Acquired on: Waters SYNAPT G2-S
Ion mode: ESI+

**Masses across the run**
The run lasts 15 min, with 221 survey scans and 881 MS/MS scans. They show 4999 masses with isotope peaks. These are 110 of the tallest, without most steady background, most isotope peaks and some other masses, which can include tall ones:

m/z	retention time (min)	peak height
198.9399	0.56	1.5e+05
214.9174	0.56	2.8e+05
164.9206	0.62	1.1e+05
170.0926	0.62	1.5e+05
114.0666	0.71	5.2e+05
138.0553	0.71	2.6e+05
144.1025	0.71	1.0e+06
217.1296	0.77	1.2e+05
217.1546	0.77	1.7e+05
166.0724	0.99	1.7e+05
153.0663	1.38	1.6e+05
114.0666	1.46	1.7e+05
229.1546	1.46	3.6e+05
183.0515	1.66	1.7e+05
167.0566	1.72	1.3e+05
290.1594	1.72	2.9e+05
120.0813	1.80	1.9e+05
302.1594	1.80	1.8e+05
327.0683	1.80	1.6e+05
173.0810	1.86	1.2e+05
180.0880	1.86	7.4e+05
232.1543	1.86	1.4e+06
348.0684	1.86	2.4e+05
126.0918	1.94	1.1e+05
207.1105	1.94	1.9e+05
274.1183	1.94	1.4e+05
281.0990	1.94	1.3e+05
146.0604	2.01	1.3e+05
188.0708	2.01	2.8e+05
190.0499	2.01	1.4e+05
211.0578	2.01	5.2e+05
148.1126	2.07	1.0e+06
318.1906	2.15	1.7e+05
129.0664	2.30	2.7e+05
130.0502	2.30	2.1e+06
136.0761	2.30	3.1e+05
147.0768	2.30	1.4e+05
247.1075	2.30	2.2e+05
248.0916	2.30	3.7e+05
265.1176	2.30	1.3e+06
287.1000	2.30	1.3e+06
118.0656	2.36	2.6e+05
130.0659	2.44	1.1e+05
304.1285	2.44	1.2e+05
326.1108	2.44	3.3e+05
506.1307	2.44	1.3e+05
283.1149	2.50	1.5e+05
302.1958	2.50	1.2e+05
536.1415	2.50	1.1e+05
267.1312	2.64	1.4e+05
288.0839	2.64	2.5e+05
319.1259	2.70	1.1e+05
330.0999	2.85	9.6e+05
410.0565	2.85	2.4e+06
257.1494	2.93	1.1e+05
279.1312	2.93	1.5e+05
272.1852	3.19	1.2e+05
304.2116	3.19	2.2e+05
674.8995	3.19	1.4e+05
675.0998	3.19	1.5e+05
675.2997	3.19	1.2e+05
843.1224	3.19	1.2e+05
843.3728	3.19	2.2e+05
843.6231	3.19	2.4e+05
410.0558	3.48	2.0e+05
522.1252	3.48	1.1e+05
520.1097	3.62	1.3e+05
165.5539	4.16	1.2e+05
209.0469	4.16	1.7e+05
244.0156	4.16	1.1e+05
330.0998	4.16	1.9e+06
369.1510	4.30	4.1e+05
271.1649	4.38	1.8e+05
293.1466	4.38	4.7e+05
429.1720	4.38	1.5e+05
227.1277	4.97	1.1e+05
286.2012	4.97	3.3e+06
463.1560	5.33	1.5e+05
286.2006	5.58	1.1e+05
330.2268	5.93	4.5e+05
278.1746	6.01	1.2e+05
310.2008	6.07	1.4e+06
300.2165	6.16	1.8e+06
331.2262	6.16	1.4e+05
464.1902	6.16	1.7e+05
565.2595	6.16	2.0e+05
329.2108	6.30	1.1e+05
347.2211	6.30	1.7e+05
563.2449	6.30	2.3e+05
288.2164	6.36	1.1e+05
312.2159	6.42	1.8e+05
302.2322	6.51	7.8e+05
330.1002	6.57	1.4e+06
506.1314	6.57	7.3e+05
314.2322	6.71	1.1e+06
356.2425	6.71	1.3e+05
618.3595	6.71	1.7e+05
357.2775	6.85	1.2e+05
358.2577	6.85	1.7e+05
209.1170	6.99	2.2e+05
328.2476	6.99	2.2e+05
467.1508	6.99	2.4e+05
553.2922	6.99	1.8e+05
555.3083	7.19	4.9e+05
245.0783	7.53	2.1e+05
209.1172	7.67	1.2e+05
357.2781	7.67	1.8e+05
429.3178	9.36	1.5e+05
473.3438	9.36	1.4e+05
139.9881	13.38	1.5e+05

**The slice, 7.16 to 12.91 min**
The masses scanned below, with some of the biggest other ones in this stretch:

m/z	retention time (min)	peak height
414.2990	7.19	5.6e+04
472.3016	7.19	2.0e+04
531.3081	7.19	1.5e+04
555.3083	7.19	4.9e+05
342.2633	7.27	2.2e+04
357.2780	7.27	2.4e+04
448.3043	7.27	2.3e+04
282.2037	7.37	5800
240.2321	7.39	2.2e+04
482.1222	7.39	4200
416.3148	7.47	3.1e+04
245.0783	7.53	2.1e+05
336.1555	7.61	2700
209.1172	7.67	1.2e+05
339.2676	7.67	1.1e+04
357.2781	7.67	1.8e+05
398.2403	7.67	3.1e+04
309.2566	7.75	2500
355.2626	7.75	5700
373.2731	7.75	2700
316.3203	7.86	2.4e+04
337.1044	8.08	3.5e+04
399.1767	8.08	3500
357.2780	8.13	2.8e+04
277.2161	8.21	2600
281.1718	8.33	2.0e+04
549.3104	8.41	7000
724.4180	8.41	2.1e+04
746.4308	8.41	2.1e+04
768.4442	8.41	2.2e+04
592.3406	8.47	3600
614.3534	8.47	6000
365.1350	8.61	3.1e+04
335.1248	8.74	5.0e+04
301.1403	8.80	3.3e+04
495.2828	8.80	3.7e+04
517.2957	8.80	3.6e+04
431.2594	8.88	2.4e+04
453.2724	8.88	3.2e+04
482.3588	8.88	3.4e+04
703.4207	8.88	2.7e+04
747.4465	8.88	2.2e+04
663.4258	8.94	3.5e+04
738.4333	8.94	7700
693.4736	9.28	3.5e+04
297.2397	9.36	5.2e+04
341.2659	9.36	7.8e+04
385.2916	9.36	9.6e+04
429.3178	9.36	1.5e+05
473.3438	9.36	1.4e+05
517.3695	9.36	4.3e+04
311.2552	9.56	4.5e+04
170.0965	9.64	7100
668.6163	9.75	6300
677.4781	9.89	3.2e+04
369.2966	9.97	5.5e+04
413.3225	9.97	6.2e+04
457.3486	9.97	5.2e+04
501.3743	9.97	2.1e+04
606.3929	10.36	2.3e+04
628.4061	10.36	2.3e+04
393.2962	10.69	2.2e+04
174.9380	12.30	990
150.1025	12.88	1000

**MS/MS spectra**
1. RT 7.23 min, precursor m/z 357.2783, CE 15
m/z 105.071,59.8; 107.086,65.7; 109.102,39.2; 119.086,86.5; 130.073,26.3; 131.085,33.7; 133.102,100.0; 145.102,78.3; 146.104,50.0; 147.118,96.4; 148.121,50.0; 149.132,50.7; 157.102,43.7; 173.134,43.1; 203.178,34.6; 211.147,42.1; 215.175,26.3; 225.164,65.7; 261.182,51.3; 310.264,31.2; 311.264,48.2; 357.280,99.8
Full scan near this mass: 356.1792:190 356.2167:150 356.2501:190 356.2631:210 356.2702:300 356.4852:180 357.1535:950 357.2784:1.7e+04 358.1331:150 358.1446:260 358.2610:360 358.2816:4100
Assigned ions: 147.118 C11H15+, 133.102 C10H13+. The ion is C24H37O2+.

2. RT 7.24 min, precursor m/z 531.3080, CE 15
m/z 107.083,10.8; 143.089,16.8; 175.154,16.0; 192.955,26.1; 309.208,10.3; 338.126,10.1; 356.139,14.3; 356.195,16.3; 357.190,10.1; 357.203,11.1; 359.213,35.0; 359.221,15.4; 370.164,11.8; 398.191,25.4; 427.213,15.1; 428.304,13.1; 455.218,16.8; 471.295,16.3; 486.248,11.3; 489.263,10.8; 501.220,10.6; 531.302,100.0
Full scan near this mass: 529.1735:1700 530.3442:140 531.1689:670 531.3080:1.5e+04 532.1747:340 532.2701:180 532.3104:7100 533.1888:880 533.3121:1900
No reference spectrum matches. No confident formula. Precursor loses C3H6 to 489.263, C2H7N to 486.248.

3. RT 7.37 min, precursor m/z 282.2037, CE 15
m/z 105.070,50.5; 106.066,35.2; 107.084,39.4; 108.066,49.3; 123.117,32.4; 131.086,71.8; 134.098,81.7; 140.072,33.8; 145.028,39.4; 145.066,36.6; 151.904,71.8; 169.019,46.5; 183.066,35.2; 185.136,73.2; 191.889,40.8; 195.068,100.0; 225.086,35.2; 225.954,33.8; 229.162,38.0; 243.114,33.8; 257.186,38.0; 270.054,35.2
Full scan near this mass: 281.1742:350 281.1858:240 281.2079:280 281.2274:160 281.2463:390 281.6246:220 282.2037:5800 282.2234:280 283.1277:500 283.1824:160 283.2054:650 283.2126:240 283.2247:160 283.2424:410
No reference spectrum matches. No confident formula.

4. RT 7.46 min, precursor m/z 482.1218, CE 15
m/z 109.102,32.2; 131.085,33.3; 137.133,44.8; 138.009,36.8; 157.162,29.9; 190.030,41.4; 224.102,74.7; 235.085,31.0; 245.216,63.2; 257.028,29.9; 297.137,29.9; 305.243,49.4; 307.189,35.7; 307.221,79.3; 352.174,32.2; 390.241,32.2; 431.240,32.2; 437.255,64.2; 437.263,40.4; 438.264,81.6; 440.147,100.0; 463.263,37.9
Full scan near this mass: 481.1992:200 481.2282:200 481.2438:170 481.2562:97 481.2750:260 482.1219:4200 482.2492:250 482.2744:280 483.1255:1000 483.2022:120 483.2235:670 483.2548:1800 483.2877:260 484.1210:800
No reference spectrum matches. No confident formula. Small ions: 137.133 C10H17+, 131.085 C10H11+, 109.102 C8H13+.

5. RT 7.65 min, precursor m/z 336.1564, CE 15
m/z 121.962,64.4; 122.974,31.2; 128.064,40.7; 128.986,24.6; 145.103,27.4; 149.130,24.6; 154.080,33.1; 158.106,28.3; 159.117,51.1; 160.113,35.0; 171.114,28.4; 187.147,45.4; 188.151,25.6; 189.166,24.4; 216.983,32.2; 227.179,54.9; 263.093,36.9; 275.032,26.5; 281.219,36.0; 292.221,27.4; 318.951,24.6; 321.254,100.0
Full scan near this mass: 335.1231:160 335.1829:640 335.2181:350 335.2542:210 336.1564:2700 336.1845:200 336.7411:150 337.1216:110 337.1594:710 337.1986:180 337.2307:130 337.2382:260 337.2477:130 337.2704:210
Tentative composition C19H23NNaO3+. Another ion of the same compound would help confirm this. Some main peaks are unassigned, so the spectrum may be mixed.

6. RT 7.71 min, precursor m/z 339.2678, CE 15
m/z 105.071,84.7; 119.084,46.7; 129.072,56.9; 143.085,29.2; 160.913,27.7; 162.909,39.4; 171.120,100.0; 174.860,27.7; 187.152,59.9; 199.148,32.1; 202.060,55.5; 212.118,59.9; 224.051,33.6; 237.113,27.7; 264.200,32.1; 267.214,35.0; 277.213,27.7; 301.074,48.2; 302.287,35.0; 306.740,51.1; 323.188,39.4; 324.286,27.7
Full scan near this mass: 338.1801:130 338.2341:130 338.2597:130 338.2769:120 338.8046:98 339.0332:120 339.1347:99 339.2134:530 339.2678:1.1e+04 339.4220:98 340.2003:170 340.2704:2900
Tentative composition C24H35O+. Another ion of the same compound would help confirm this. Some main peaks are unassigned, so the spectrum may be mixed.

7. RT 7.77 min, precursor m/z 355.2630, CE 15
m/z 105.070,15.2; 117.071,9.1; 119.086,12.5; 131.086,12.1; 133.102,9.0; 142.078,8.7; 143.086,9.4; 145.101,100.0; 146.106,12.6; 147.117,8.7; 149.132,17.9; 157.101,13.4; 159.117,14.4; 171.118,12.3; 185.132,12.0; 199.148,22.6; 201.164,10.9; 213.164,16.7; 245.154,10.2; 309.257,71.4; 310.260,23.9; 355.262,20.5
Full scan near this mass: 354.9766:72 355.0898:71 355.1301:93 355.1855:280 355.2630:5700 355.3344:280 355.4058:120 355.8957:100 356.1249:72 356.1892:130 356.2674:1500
Assigned ions: 309.257 C23H33+, 199.148 C15H19+, 149.132 C11H17+, 145.101 C11H13+. The ion is C24H35O2+. Likely class: Steroids and steroid derivatives.

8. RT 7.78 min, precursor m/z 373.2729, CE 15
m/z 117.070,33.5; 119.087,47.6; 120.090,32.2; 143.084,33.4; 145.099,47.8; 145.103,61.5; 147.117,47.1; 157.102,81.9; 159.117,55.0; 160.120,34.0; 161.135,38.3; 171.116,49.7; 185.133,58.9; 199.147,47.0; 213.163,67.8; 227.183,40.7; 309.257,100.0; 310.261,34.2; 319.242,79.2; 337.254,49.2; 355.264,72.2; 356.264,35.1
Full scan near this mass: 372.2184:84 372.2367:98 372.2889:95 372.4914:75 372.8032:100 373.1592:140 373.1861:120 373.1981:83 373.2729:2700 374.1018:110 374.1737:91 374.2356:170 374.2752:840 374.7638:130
Assigned ions: 309.257 C23H33+, 157.102 C12H13+. The ion is C24H37O3+.

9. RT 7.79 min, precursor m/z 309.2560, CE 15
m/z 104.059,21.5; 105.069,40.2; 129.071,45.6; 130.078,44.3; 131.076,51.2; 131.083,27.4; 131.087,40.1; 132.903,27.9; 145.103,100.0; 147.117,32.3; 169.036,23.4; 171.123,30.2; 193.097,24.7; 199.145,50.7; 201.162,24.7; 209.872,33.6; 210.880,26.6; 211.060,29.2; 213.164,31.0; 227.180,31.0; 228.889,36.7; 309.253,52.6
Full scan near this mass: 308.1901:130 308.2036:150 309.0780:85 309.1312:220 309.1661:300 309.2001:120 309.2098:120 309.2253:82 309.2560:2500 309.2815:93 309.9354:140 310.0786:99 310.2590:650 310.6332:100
Tentative composition C21H34Na+. Another ion of the same compound would help confirm this. The spectrum may be mixed.

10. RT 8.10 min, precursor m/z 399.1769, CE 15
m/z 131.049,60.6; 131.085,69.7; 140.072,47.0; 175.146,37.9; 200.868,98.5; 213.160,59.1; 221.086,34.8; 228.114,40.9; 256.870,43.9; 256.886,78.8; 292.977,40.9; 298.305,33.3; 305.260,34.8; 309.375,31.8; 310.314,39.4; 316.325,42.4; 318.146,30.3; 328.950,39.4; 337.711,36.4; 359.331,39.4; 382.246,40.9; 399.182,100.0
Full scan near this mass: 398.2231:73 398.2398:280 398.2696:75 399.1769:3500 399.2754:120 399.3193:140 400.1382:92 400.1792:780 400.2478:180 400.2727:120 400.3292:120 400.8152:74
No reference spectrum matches. No confident formula. Small ions: 140.072 C7H10NO2+.

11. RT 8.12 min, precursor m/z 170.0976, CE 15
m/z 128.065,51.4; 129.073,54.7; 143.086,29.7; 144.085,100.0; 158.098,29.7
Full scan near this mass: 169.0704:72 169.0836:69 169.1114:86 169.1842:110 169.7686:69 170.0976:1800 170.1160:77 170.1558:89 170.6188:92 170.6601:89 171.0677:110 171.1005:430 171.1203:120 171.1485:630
The ion is C12H12N+. A better scan would help confirm this. Some main peaks are unassigned, so the spectrum may be mixed. The spectrum may be mixed.

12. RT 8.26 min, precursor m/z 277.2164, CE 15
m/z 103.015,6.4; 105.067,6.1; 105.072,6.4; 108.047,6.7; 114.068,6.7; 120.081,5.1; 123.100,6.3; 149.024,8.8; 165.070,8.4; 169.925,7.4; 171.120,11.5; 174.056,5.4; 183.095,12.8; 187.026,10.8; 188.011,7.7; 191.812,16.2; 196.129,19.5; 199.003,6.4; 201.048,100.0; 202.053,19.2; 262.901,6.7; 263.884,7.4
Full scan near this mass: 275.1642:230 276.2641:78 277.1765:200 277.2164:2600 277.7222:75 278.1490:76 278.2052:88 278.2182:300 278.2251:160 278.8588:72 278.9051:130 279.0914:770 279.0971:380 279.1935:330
Tentative composition C18H29O2+. Another ion of the same compound would help confirm this. Some main peaks are unassigned, so the spectrum may be mixed.

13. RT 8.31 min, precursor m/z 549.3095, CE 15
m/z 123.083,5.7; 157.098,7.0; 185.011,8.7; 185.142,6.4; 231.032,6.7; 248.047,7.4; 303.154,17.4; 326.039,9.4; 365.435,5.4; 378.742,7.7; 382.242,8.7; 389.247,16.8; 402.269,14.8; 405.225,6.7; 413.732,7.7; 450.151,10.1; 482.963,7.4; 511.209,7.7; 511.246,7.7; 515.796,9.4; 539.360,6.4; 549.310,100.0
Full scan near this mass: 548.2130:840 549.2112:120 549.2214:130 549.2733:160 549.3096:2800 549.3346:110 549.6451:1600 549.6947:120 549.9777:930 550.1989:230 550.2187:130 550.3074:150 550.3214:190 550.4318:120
Likely multiply charged ion. Another ion of the same compound would help confirm this. The spectrum may be mixed.

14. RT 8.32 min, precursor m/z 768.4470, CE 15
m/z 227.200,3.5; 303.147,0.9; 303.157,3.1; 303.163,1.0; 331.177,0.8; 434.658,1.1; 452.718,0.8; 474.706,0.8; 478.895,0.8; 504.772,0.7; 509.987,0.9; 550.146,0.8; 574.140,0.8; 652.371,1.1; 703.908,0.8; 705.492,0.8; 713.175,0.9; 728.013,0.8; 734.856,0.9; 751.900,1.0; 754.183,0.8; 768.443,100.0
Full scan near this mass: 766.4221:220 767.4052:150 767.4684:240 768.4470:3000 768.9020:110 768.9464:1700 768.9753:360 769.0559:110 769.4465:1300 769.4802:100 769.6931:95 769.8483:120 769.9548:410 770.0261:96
Likely multiply charged ion. Another ion of the same compound would help confirm this. The spectrum may be mixed.

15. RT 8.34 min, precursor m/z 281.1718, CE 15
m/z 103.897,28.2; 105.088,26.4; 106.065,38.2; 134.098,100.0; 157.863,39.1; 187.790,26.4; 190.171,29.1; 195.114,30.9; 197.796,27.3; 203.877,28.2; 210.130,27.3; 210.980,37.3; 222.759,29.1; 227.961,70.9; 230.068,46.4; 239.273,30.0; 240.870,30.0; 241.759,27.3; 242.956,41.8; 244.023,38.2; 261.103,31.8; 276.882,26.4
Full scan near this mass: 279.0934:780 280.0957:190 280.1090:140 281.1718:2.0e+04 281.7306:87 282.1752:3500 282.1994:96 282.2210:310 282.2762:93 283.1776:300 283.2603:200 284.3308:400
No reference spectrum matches. No confident formula.

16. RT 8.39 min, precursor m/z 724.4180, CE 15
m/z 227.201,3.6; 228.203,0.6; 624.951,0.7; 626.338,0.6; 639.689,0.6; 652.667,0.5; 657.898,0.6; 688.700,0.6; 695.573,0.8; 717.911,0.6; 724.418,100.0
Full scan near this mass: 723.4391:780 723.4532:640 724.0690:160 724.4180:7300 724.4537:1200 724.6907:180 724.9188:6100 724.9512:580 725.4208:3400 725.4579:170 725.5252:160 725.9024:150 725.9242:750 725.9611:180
Likely multiply charged ion. Another ion of the same compound would help confirm this. The spectrum may be mixed.

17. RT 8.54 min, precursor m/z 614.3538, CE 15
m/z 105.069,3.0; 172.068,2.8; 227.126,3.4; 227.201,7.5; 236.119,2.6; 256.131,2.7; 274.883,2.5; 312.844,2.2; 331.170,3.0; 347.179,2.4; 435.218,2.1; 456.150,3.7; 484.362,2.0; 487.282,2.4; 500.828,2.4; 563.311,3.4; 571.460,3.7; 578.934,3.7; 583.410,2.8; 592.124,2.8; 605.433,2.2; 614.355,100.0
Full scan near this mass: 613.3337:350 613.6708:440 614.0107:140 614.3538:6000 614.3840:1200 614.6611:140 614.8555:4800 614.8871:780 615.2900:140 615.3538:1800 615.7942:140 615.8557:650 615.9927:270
Likely multiply charged ion. Another ion of the same compound would help confirm this. The spectrum may be mixed.

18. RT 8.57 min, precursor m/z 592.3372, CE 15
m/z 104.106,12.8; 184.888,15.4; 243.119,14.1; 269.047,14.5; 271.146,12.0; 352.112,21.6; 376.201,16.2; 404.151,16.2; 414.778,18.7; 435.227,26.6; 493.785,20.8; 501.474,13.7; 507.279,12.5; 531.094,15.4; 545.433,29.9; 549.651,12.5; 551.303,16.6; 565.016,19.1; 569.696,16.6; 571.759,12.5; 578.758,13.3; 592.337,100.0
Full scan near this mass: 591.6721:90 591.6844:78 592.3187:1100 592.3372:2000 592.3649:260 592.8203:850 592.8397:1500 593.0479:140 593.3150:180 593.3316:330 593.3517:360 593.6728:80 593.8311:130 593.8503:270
Likely multiply charged ion. Another ion of the same compound would help confirm this. The spectrum may be mixed.

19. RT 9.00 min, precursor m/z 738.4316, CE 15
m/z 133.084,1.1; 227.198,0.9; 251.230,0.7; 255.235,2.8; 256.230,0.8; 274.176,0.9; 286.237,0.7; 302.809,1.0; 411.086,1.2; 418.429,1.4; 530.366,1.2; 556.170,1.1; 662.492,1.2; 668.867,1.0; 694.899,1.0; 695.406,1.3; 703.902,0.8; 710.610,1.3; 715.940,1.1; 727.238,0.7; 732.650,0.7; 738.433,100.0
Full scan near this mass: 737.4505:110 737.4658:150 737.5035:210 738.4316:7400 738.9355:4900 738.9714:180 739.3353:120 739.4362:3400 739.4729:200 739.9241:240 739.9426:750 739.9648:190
Likely multiply charged ion. Another ion of the same compound would help confirm this.

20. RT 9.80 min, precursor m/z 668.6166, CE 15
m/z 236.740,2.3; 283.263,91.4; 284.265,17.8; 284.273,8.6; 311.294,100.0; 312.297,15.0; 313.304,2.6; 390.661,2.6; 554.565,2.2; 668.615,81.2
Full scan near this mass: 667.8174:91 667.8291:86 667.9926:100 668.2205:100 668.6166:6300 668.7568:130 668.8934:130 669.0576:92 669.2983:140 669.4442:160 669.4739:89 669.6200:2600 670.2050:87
Fragment formulas: 311.294 C20H39O2+, 283.263 C18H35O2+. Tentative composition C41H82NO5+.

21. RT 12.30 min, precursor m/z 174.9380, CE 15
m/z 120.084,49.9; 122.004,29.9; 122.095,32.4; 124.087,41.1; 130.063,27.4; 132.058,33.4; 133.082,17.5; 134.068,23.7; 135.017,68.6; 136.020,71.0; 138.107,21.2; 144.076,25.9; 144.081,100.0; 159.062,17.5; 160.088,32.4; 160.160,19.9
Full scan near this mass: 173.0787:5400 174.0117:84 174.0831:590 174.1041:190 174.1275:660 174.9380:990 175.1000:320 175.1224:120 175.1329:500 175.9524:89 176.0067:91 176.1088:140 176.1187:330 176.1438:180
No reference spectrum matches. No confident formula. The spectrum may be mixed.

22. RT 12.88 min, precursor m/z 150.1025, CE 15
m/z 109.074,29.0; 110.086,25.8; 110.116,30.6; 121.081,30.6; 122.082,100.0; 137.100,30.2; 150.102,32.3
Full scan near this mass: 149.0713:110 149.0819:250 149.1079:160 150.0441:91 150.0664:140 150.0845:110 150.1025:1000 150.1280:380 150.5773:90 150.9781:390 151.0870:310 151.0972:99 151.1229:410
Tentative composition C8H12N3+. A better scan would help confirm this. Some main peaks are unassigned, so the spectrum may be mixed. The spectrum may be mixed.

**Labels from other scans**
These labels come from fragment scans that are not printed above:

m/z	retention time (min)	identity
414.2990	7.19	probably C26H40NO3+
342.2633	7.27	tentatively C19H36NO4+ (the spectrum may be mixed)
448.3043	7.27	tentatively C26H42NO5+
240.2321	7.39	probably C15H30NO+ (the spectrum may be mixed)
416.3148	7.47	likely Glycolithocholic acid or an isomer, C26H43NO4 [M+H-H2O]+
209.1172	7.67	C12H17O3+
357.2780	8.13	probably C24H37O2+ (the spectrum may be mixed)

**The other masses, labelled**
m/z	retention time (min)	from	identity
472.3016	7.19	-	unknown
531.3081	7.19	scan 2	unknown
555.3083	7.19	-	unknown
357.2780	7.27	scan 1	C24H37O2+
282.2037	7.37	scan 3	unknown
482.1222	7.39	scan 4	unknown
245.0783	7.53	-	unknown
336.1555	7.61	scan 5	tentatively C19H23NNaO3+ (the spectrum may be mixed)
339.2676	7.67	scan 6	tentatively C24H35O+ (the spectrum may be mixed)
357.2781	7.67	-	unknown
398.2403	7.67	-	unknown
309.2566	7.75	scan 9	tentatively C21H34Na+ (the spectrum may be mixed)
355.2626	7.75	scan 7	C24H35O2+
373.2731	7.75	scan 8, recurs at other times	C24H37O3+ (perhaps background, or a peak's tail)
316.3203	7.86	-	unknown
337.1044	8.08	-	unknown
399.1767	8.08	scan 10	unknown
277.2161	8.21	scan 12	tentatively C18H29O2+ (the spectrum may be mixed)
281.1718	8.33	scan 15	unknown
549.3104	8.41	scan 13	probably a multiply charged ion
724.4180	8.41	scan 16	probably a multiply charged ion, in a PEG-type series, so probably a contaminant
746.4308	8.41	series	probably a PEG-type polymer or detergent, in a series 44.026 Da apart in neutral mass
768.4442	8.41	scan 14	probably a multiply charged ion, in a PEG-type series, so probably a contaminant
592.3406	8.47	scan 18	probably a multiply charged ion
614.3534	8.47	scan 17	probably a multiply charged ion, in a PEG-type series, so probably a contaminant
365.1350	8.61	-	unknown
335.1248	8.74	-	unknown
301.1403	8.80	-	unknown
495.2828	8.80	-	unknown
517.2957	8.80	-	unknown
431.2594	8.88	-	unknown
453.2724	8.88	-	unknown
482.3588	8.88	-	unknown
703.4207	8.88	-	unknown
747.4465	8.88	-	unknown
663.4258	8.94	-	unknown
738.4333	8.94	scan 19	probably a multiply charged ion, in a PEG-type series, so probably a contaminant
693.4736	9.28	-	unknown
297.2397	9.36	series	probably a PEG-type polymer or detergent, in a series 44.026 Da apart in neutral mass
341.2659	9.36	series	probably a PEG-type polymer or detergent, in a series 44.026 Da apart in neutral mass
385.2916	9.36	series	probably a PEG-type polymer or detergent, in a series 44.026 Da apart in neutral mass
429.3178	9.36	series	probably a PEG-type polymer or detergent, in a series 44.026 Da apart in neutral mass
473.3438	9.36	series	probably a PEG-type polymer or detergent, in a series 44.026 Da apart in neutral mass
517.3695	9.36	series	probably a PEG-type polymer or detergent, in a series 44.026 Da apart in neutral mass
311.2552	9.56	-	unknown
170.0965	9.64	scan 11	probably C12H12N+ (the spectrum may be mixed)
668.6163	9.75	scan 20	tentatively C41H82NO5+
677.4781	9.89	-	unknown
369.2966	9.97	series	probably a PEG-type polymer or detergent, in a series 44.026 Da apart in neutral mass
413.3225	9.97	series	probably a PEG-type polymer or detergent, in a series 44.026 Da apart in neutral mass
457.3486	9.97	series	probably a PEG-type polymer or detergent, in a series 44.026 Da apart in neutral mass
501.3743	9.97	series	probably a PEG-type polymer or detergent, in a series 44.026 Da apart in neutral mass
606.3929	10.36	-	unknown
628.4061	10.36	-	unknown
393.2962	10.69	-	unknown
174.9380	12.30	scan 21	unknown
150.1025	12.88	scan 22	tentatively C8H12N3+ (the spectrum may be mixed)